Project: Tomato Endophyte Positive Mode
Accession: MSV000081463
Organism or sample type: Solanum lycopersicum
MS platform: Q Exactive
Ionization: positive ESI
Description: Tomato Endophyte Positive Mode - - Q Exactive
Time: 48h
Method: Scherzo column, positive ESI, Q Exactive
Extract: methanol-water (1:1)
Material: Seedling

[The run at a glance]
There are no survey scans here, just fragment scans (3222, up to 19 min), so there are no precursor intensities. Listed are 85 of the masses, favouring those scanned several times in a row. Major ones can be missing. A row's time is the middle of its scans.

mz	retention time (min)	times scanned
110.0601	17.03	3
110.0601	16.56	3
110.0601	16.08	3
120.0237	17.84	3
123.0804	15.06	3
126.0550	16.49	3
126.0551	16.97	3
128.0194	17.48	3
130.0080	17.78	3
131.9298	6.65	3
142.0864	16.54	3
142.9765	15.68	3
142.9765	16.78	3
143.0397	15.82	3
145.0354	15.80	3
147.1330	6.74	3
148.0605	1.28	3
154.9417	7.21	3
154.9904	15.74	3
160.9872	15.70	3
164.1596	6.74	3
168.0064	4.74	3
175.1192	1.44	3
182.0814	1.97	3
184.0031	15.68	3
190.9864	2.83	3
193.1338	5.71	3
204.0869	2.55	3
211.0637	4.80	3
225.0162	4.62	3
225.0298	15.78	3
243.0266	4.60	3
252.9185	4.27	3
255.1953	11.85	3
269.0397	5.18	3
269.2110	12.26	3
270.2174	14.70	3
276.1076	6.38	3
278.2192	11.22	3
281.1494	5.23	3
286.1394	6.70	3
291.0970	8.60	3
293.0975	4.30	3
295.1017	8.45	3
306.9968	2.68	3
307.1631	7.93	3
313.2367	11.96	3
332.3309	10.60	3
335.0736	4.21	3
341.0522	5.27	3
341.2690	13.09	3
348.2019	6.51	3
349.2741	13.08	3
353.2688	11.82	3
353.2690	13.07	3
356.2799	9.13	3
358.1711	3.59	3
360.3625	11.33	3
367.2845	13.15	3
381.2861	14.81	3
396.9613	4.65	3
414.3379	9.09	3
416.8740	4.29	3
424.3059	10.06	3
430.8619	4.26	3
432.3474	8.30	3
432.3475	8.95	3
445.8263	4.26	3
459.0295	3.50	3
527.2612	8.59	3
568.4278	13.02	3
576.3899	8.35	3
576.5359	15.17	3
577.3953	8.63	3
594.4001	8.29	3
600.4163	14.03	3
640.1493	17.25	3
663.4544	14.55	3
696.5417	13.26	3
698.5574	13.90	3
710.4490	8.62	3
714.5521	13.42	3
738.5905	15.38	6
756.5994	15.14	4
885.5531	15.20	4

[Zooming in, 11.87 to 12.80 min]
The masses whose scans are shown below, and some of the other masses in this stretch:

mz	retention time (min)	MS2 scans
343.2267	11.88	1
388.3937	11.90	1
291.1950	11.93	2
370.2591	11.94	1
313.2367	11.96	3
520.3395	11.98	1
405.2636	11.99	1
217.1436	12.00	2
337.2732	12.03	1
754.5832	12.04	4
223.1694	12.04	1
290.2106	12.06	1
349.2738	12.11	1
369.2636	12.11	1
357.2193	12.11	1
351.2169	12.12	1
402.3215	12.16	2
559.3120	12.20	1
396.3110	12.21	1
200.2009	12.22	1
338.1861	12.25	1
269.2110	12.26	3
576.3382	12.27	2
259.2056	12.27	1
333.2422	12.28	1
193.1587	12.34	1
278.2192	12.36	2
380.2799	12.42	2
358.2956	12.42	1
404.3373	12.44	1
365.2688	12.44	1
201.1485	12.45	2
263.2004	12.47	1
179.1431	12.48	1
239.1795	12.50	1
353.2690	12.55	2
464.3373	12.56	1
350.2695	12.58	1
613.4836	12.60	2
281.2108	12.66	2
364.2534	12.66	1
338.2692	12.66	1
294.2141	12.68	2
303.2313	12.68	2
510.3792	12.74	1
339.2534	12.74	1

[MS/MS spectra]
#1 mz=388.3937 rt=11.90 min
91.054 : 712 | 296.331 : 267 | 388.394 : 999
[M]+ of C27H50N: N-Benzyldimethylstearyl ammonium, CCCCCCCCCCCCCCCCCC[N+](C)(C)Cc1ccccc1, or an isomer much like it. Likely class: Benzene and substituted derivatives.
Peak assignments: 91.054 C7H7+; 296.331 C20H42N+ loss of C7H8; 388.394 C27H50N+ precursor

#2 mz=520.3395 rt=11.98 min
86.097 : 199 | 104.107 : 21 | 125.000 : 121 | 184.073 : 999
Likely formula C26H50NO7P ([M+H]+, ion C26H51NO7P+). Likely class: Glycerophospholipids.
Peak assignments: 86.097 C5H12N+; 125.000 C2H6O4P+; 184.073 C5H15NO4P+

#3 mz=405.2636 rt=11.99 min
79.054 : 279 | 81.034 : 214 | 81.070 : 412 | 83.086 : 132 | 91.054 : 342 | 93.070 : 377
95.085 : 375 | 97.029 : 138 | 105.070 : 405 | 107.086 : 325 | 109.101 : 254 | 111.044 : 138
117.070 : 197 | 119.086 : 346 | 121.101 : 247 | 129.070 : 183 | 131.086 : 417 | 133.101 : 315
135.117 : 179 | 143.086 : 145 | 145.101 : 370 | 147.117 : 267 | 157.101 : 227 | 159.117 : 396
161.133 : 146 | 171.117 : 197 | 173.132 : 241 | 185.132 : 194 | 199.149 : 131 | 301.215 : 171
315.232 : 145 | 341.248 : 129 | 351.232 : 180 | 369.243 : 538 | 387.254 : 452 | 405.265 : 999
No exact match. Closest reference: cholic acid, CC(CCC(=O)O)C1CCC2C3C(O)CC4CC(O)CCC4(C)C3CC(O)C12C ([M+H-H2O]+ 391.2843), shifted by +13.9793 (+O -H2). That gives C24H37O5+. Suggests CH2 oxidized to a carbonyl. Treat the relationship as a lead only.
Peak assignments: 79.054 C6H7+; 81.034 C5H5O+; 81.070 C6H9+; 83.086 C6H11+; 91.054 C7H7+; 93.070 C7H9+; 95.085 C7H11+; 105.070 C8H9+; 107.086 C8H11+; 109.101 C8H13+; 117.070 C9H9+; 119.086 C9H11+; 121.101 C9H13+; 131.086 C10H11+; 133.101 C10H13+; 135.117 C10H15+; 143.086 C11H11+; 145.101 C11H13+; 147.117 C11H15+; 157.101 C12H13+; 159.117 C12H15+; 161.133 C12H17+; 171.117 C13H15+; 173.132 C13H17+; 185.132 C14H17+; 199.149 C15H19+; 351.232 C24H31O2+ loss of 3 H2O; 369.243 C24H33O3+ loss of 2 H2O; 387.254 C24H35O4+ loss of H2O; 405.265 C24H37O5+ precursor

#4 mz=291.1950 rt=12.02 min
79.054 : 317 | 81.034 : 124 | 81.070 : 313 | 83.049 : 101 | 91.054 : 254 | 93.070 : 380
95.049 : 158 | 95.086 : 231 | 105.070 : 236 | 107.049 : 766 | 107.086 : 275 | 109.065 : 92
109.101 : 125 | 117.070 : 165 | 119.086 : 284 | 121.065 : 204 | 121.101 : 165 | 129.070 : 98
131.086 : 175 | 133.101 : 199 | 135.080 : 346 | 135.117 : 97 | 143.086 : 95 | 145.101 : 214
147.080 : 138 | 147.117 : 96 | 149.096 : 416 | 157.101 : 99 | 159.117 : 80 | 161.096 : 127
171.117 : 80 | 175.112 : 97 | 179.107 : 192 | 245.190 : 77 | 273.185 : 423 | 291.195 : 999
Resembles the [M+H]+ spectrum of FA 18:4;O (m/z 293.2111); the precursor differs by -H2. Likely C18H26O3, observed as [M+H]+. The formula is firmer than the structure.
Peak assignments: 79.054 C6H7+; 81.034 C5H5O+; 81.070 C6H9+; 83.049 C5H7O+; 91.054 C7H7+; 93.070 C7H9+; 95.049 C6H7O+; 95.086 C7H11+; 105.070 C8H9+; 107.049 C7H7O+; 107.086 C8H11+; 109.065 C7H9O+; 109.101 C8H13+; 117.070 C9H9+; 119.086 C9H11+; 121.065 C8H9O+; 121.101 C9H13+; 129.070 C10H9+; 131.086 C10H11+; 133.101 C10H13+; 135.080 C9H11O+; 135.117 C10H15+; 143.086 C11H11+; 145.101 C11H13+; 147.080 C10H11O+; 147.117 C11H15+; 149.096 C10H13O+; 157.101 C12H13+; 159.117 C12H15+; 161.096 C11H13O+; 171.117 C13H15+; 175.112 C12H15O+; 273.185 C18H25O2+ loss of H2O; 291.195 C18H27O3+ precursor

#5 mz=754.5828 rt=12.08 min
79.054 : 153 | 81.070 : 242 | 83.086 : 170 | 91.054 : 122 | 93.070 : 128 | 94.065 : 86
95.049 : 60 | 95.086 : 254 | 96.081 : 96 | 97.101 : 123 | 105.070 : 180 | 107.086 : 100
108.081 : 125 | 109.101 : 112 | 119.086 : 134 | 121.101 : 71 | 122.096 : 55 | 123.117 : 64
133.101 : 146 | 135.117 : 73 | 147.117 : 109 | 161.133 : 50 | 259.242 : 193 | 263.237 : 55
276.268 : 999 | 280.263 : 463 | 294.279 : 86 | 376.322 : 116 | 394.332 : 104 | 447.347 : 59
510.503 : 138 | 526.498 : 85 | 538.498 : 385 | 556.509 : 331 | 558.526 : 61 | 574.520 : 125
Likely formula C43H79NO9 ([M+H]+, ion C43H80NO9+).
Peak assignments: 79.054 C6H7+; 81.070 C6H9+; 83.086 C6H11+; 91.054 C7H7+; 93.070 C7H9+; 94.065 C6H8N+; 95.049 C6H7O+; 95.086 C7H11+; 96.081 C6H10N+; 97.101 C7H13+; 105.070 C8H9+; 107.086 C8H11+; 108.081 C7H10N+; 109.101 C8H13+; 119.086 C9H11+; 121.101 C9H13+; 122.096 C8H12N+; 123.117 C9H15+; 133.101 C10H13+; 135.117 C10H15+; 147.117 C11H15+; 161.133 C12H17+; 259.242 C19H31+; 263.237 C18H31O+; 276.268 C19H34N+; 280.263 C18H34NO+; 294.279 C19H36NO+; 376.322 C24H42NO2+; 394.332 C24H44NO3+; 447.347 C28H47O4+; 510.503 C36H64N+; 526.498 C36H64NO+; 556.509 C37H66NO2+; 558.526 C37H68NO2+; 574.520 C37H68NO3+

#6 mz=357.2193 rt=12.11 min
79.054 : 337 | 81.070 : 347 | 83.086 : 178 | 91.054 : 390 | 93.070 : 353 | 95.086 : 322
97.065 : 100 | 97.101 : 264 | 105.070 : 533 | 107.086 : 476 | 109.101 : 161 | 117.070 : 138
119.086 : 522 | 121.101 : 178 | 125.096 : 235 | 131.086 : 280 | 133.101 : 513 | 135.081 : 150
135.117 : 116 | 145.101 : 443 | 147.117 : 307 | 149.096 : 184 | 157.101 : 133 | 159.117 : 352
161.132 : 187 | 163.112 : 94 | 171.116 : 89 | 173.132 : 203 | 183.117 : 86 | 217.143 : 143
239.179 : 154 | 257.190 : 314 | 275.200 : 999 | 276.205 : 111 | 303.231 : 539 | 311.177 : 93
By mass alone: 173.132 C13H17+, 171.116 C13H15+, 163.112 C11H15O+, 161.132 C12H17+, 159.117 C12H15+, 157.101 C12H13+, 149.096 C10H13O+, 147.117 C11H15+, 145.101 C11H13+, 135.117 C10H15+, 135.081 C9H11O+, 133.101 C10H13+, 131.086 C10H11+, 121.101 C9H13+, 119.086 C9H11+, 117.070 C9H9+, 109.101 C8H13+, 107.086 C8H11+, 105.070 C8H9+, 97.101 C7H13+, 95.086 C7H11+, 93.070 C7H9+, 91.054 C7H7+, 83.086 C6H11+, 81.070 C6H9+, 79.054 C6H7+. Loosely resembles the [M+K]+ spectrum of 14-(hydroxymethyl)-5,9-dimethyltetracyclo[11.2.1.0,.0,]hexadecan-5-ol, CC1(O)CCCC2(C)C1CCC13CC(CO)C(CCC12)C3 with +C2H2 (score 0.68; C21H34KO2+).

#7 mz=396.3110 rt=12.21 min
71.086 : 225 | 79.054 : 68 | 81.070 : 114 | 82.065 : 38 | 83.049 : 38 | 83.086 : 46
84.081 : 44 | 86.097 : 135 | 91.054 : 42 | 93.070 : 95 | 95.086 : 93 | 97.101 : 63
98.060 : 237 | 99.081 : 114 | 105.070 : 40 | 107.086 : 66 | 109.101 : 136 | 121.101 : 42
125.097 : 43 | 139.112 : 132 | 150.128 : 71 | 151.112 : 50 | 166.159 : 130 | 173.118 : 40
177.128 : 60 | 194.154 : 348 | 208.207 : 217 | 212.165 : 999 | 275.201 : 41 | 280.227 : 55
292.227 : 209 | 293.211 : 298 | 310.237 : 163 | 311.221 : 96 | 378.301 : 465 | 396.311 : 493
Ion formula C23H42NO4+; adduct and structure open.
Peak assignments: 71.086 C5H11+; 79.054 C6H7+; 81.070 C6H9+; 83.086 C6H11+; 84.081 C5H10N+; 86.097 C5H12N+; 91.054 C7H7+; 93.070 C7H9+; 95.086 C7H11+; 97.101 C7H13+; 98.060 C5H8NO+; 99.081 C6H11O+; 107.086 C8H11+; 109.101 C8H13+; 121.101 C9H13+; 125.097 C8H13O+; 139.112 C9H15O+; 150.128 C10H16N+; 151.112 C10H15O+; 166.159 C11H20N+; 177.128 C12H17O+; 194.154 C12H20NO+; 208.207 C14H26N+; 212.165 C12H22NO2+; 280.227 C17H30NO2+; 292.227 C18H30NO2+; 293.211 C18H29O3+; 310.237 C18H32NO3+ loss of C5H10O; 311.221 C18H31O4+ loss of C5H11N; 378.301 C23H40NO3+ loss of H2O; 396.311 C23H42NO4+ precursor

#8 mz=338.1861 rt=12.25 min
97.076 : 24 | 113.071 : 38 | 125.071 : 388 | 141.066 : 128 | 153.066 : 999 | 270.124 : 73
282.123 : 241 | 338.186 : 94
Likely formula C20H23N3O2 ([M+H]+, ion C20H24N3O2+).
Ranked candidates for C20H23N3O2 [M+H]+: Astepyrazinol A, COc1nc(C)c(=O)[nH]c1Cc1c[nH]c2c(CC=C(C)C)cccc12: 0.50; not listed: 0.50
Peak assignments: 125.071 C6H9N2O+; 141.066 C6H9N2O2+; 153.066 C7H9N2O2+; 270.124 C15H16N3O2+ loss of C5H8; 282.123 C16H16N3O2+ loss of C4H8; 338.186 C20H24N3O2+ precursor

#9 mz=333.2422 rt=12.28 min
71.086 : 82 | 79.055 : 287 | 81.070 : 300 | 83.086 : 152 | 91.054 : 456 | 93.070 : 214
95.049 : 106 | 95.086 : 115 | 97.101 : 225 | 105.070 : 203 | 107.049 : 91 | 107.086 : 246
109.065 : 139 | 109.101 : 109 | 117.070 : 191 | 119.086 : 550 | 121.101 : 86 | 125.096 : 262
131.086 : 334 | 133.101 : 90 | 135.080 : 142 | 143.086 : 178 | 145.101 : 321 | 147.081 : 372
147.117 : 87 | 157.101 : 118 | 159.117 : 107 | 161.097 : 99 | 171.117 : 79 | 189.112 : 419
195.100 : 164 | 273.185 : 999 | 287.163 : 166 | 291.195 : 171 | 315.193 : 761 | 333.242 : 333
Ion formula C21H33O3+; adduct and structure open.
Peak assignments: 71.086 C5H11+; 79.055 C6H7+; 81.070 C6H9+; 83.086 C6H11+; 91.054 C7H7+; 93.070 C7H9+; 95.049 C6H7O+; 95.086 C7H11+; 97.101 C7H13+; 105.070 C8H9+; 107.049 C7H7O+; 107.086 C8H11+; 109.065 C7H9O+; 109.101 C8H13+; 117.070 C9H9+; 119.086 C9H11+; 121.101 C9H13+; 125.096 C8H13O+; 131.086 C10H11+; 133.101 C10H13+; 135.080 C9H11O+; 143.086 C11H11+; 145.101 C11H13+; 147.081 C10H11O+; 147.117 C11H15+; 157.101 C12H13+; 159.117 C12H15+; 161.097 C11H13O+; 171.117 C13H15+; 273.185 C18H25O2+ loss of C3H8O; 291.195 C18H27O3+ loss of C3H6; 333.242 C21H33O3+ precursor

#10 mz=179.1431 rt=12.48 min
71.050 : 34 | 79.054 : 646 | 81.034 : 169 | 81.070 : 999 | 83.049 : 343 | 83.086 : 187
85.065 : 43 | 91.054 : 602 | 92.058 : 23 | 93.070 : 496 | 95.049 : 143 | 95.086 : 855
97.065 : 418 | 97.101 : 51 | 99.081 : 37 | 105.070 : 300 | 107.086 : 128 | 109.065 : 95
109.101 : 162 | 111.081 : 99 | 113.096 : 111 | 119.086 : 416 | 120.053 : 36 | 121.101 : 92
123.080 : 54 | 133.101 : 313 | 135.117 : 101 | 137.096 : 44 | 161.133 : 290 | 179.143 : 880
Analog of Perillaldehyde (C=C(C)C1CC=C(C=O)CC1); mass difference +28.0313, +C2H4. So [M+H]+ of C12H18O. The formula is firmer than the structure.
Peak assignments: 71.050 C4H7O+; 79.054 C6H7+; 81.034 C5H5O+ loss of C7H14; 81.070 C6H9+ loss of C6H10O; 83.049 C5H7O+ loss of C7H12; 83.086 C6H11+ loss of C6H8O; 85.065 C5H9O+ loss of C7H10; 91.054 C7H7+ loss of C5H12O; 93.070 C7H9+ loss of C5H10O; 95.049 C6H7O+ loss of C6H12; 95.086 C7H11+ loss of C5H8O; 97.065 C6H9O+ loss of C6H10; 97.101 C7H13+ loss of C5H6O; 99.081 C6H11O+ loss of C6H8; 105.070 C8H9+ loss of C4H10O; 107.086 C8H11+ loss of C4H8O; 109.065 C7H9O+ loss of C5H10; 109.101 C8H13+ loss of C4H6O; 111.081 C7H11O+ loss of C5H8; 113.096 C7H13O+ loss of C5H6; 119.086 C9H11+ loss of C3H8O; 121.101 C9H13+ loss of C3H6O; 123.080 C8H11O+ loss of C4H8; 133.101 C10H13+ loss of C2H6O; 135.117 C10H15+ loss of C2H4O; 137.096 C9H13O+ loss of C3H6; 161.133 C12H17+ loss of H2O; 179.143 C12H19O+ precursor

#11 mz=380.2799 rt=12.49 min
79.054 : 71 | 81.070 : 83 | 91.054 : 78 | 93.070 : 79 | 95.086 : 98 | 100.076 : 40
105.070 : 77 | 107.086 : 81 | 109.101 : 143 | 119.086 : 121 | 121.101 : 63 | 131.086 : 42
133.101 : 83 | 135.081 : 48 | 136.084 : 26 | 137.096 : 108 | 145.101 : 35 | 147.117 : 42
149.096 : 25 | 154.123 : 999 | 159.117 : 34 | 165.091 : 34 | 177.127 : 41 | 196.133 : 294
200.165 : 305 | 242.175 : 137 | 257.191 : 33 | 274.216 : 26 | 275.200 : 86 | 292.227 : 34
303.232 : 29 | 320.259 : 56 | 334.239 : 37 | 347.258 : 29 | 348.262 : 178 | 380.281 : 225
Best ion formula, uncertain: C22H38NO4+.
Peak assignments: 79.054 C6H7+; 81.070 C6H9+; 91.054 C7H7+; 93.070 C7H9+; 95.086 C7H11+; 105.070 C8H9+; 107.086 C8H11+; 109.101 C8H13+; 119.086 C9H11+; 121.101 C9H13+; 131.086 C10H11+; 133.101 C10H13+; 135.081 C9H11O+; 137.096 C9H13O+; 147.117 C11H15+; 154.123 C9H16NO+; 177.127 C12H17O+; 196.133 C11H18NO2+; 200.165 C11H22NO2+; 242.175 C13H24NO3+; 275.200 C18H27O2+; 320.259 C20H34NO2+ loss of C2H4O2; 380.281 C22H38NO4+ precursor

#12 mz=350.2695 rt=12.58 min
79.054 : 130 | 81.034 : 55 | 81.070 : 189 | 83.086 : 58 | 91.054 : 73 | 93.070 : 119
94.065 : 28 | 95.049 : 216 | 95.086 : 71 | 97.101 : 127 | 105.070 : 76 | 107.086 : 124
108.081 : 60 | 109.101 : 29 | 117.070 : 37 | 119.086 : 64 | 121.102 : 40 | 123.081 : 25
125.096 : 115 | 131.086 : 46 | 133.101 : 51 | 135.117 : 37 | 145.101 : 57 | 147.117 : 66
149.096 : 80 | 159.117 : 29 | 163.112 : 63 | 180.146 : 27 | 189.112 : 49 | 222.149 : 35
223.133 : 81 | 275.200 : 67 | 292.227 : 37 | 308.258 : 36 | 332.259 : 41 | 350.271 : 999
Ion formula C21H36NO3+; adduct and structure open.
Peak assignments: 79.054 C6H7+; 81.034 C5H5O+; 81.070 C6H9+; 83.086 C6H11+; 91.054 C7H7+; 93.070 C7H9+; 94.065 C6H8N+; 95.049 C6H7O+; 95.086 C7H11+; 97.101 C7H13+; 105.070 C8H9+; 107.086 C8H11+; 108.081 C7H10N+; 109.101 C8H13+; 117.070 C9H9+; 119.086 C9H11+; 121.102 C9H13+; 123.081 C8H11O+; 125.096 C8H13O+; 131.086 C10H11+; 133.101 C10H13+; 135.117 C10H15+; 145.101 C11H13+; 147.117 C11H15+; 149.096 C10H13O+; 159.117 C12H15+; 163.112 C11H15O+; 222.149 C13H20NO2+; 223.133 C13H19O3+; 275.200 C18H27O2+ loss of C3H9NO; 292.227 C18H30NO2+ loss of C3H6O; 308.258 C19H34NO2+ loss of C2H2O; 332.259 C21H34NO2+ loss of H2O; 350.271 C21H36NO3+ precursor

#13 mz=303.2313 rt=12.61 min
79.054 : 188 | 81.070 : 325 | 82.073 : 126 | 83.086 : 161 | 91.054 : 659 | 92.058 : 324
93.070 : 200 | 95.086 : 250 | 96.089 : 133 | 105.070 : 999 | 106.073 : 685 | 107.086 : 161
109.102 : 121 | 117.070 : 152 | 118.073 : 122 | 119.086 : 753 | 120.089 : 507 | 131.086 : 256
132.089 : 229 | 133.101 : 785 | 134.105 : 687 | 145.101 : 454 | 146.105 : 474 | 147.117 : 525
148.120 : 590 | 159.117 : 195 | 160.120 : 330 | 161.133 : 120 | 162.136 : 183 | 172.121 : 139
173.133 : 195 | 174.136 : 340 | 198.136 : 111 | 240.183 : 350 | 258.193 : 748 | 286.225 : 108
Ion formula C20H31O2+; adduct and structure open.
Peak assignments: 79.054 C6H7+; 81.070 C6H9+; 83.086 C6H11+; 91.054 C7H7+; 93.070 C7H9+; 95.086 C7H11+; 105.070 C8H9+; 107.086 C8H11+; 109.102 C8H13+; 117.070 C9H9+; 119.086 C9H11+; 131.086 C10H11+; 133.101 C10H13+; 145.101 C11H13+; 147.117 C11H15+; 159.117 C12H15+; 161.133 C12H17+; 173.133 C13H17+

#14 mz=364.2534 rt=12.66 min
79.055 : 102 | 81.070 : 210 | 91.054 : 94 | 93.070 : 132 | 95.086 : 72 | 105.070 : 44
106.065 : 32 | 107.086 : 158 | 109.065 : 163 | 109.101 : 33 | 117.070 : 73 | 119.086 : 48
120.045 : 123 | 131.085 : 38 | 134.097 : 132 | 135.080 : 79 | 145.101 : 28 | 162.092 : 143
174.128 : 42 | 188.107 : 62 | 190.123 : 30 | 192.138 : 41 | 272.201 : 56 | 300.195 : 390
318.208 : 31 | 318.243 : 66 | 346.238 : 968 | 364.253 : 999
By mass alone: 134.097 C9H12N+, 117.070 C9H9+, 107.086 C8H11+, 95.086 C7H11+, 93.070 C7H9+, 91.054 C7H7+, 81.070 C6H9+, 79.055 C6H7+.

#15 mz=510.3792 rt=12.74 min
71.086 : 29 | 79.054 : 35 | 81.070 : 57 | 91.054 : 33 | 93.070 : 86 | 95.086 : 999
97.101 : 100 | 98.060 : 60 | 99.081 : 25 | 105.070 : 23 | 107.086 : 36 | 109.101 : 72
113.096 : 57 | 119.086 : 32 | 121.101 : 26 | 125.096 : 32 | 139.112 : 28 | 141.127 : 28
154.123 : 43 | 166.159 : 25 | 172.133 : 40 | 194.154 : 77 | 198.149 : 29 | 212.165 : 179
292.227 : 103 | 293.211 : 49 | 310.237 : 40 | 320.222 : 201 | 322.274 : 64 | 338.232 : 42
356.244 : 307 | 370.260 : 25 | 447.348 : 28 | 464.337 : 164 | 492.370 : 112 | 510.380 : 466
Ion formula C29H52NO6+; adduct and structure open.
Peak assignments: 81.070 C6H9+; 93.070 C7H9+; 95.086 C7H11+; 97.101 C7H13+; 98.060 C5H8NO+; 109.101 C8H13+; 113.096 C7H13O+; 154.123 C9H16NO+; 194.154 C12H20NO+; 212.165 C12H22NO2+; 292.227 C18H30NO2+; 293.211 C18H29O3+; 310.237 C18H32NO3+; 320.222 C19H30NO3+; 322.274 C20H36NO2+; 338.232 C19H32NO4+; 356.244 C19H34NO5+; 464.337 C27H46NO5+ loss of C2H6O; 492.370 C29H50NO5+ loss of H2O; 510.380 C29H52NO6+ precursor

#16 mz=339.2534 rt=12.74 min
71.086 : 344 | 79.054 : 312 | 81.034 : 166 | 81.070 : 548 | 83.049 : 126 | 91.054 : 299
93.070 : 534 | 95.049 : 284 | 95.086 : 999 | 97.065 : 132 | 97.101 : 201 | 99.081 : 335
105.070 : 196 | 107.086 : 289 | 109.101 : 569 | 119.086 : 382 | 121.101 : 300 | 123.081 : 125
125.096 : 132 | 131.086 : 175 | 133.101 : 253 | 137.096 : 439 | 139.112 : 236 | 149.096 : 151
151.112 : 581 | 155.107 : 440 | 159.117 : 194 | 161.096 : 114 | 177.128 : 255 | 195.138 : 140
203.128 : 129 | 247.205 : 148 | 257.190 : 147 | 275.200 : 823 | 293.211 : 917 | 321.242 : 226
Likely formula C20H34O4 ([M+H]+, ion C20H35O4+). Likely class: Fatty Acyls.
Peak assignments: 71.086 C5H11+; 79.054 C6H7+; 81.034 C5H5O+; 81.070 C6H9+; 83.049 C5H7O+; 91.054 C7H7+; 93.070 C7H9+; 95.049 C6H7O+; 95.086 C7H11+; 97.065 C6H9O+; 97.101 C7H13+; 99.081 C6H11O+; 105.070 C8H9+; 107.086 C8H11+; 109.101 C8H13+; 119.086 C9H11+; 121.101 C9H13+; 123.081 C8H11O+; 125.096 C8H13O+; 131.086 C10H11+; 133.101 C10H13+; 137.096 C9H13O+; 139.112 C9H15O+; 149.096 C10H13O+; 151.112 C10H15O+; 155.107 C9H15O2+; 159.117 C12H15+; 161.096 C11H13O+; 177.128 C12H17O+; 195.138 C12H19O2+; 203.128 C10H19O4+; 247.205 C17H27O+ loss of C3H8O3; 257.190 C18H25O+; 275.200 C18H27O2+; 293.211 C18H29O3+ loss of C2H6O; 321.242 C20H33O3+ loss of H2O

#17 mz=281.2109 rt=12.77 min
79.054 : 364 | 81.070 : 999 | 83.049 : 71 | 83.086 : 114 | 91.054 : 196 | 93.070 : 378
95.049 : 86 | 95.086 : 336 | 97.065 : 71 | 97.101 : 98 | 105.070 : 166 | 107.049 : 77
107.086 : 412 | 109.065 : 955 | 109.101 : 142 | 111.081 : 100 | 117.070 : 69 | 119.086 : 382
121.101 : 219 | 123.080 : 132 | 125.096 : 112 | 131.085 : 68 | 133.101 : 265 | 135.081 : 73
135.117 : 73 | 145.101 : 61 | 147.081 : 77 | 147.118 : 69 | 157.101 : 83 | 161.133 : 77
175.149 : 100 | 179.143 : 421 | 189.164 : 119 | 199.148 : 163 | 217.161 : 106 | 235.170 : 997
Likely formula C17H28O3 ([M+H]+, ion C17H29O3+).
Peak assignments: 79.054 C6H7+; 81.070 C6H9+; 83.049 C5H7O+; 83.086 C6H11+; 91.054 C7H7+; 93.070 C7H9+; 95.049 C6H7O+; 95.086 C7H11+; 97.065 C6H9O+; 97.101 C7H13+; 105.070 C8H9+; 107.049 C7H7O+; 107.086 C8H11+; 109.065 C7H9O+; 109.101 C8H13+; 111.081 C7H11O+; 117.070 C9H9+; 119.086 C9H11+; 121.101 C9H13+; 123.080 C8H11O+; 125.096 C8H13O+; 131.085 C10H11+; 133.101 C10H13+; 135.081 C9H11O+; 135.117 C10H15+; 145.101 C11H13+; 147.081 C10H11O+; 147.118 C11H15+; 161.133 C12H17+; 175.149 C13H19+; 179.143 C12H19O+; 189.164 C14H21+ loss of C3H8O3; 199.148 C15H19+; 235.170 C15H23O2+ loss of C2H6O

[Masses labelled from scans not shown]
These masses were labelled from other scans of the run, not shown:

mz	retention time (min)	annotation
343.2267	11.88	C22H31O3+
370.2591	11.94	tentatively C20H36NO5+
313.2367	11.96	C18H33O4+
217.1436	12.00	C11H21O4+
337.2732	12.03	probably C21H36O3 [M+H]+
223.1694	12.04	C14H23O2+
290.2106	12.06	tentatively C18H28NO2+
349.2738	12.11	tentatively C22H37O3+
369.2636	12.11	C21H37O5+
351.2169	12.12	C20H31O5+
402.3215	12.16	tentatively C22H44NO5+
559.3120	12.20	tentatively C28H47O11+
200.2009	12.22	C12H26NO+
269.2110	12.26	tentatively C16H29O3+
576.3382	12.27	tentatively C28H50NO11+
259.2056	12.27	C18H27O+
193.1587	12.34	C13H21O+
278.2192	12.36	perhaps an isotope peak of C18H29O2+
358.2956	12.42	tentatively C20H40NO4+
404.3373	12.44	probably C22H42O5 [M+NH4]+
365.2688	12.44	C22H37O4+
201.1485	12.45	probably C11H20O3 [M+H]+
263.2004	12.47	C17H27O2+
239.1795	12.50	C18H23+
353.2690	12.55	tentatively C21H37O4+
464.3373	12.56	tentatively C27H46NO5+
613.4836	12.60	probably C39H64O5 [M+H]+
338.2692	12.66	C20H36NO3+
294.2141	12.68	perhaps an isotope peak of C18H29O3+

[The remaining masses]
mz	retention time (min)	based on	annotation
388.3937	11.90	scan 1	N-Benzyldimethylstearyl ammonium or an isomer, C27H50N [M]+, usually a lab contaminant
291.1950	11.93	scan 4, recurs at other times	probably C18H26O3 [M+H]+ (perhaps background, or a peak's tail)
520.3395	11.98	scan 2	probably C26H50NO7P [M+H]+
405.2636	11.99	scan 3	C24H37O5+
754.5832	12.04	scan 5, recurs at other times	probably C43H79NO9 [M+H]+ (perhaps background, or a peak's tail)
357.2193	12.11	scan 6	unlabelled
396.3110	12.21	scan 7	C23H42NO4+
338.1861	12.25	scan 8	probably C20H23N3O2 [M+H]+
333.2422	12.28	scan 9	C21H33O3+
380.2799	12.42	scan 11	tentatively C22H38NO4+
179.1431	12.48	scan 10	probably C12H18O [M+H]+
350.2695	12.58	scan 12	C21H36NO3+
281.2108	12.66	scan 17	probably C17H28O3 [M+H]+
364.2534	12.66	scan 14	unlabelled
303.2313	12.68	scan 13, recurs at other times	C20H31O2+ (perhaps background, or a peak's tail)
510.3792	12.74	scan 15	C29H52NO6+
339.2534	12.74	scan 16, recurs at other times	probably C20H34O4 [M+H]+ (perhaps background, or a peak's tail)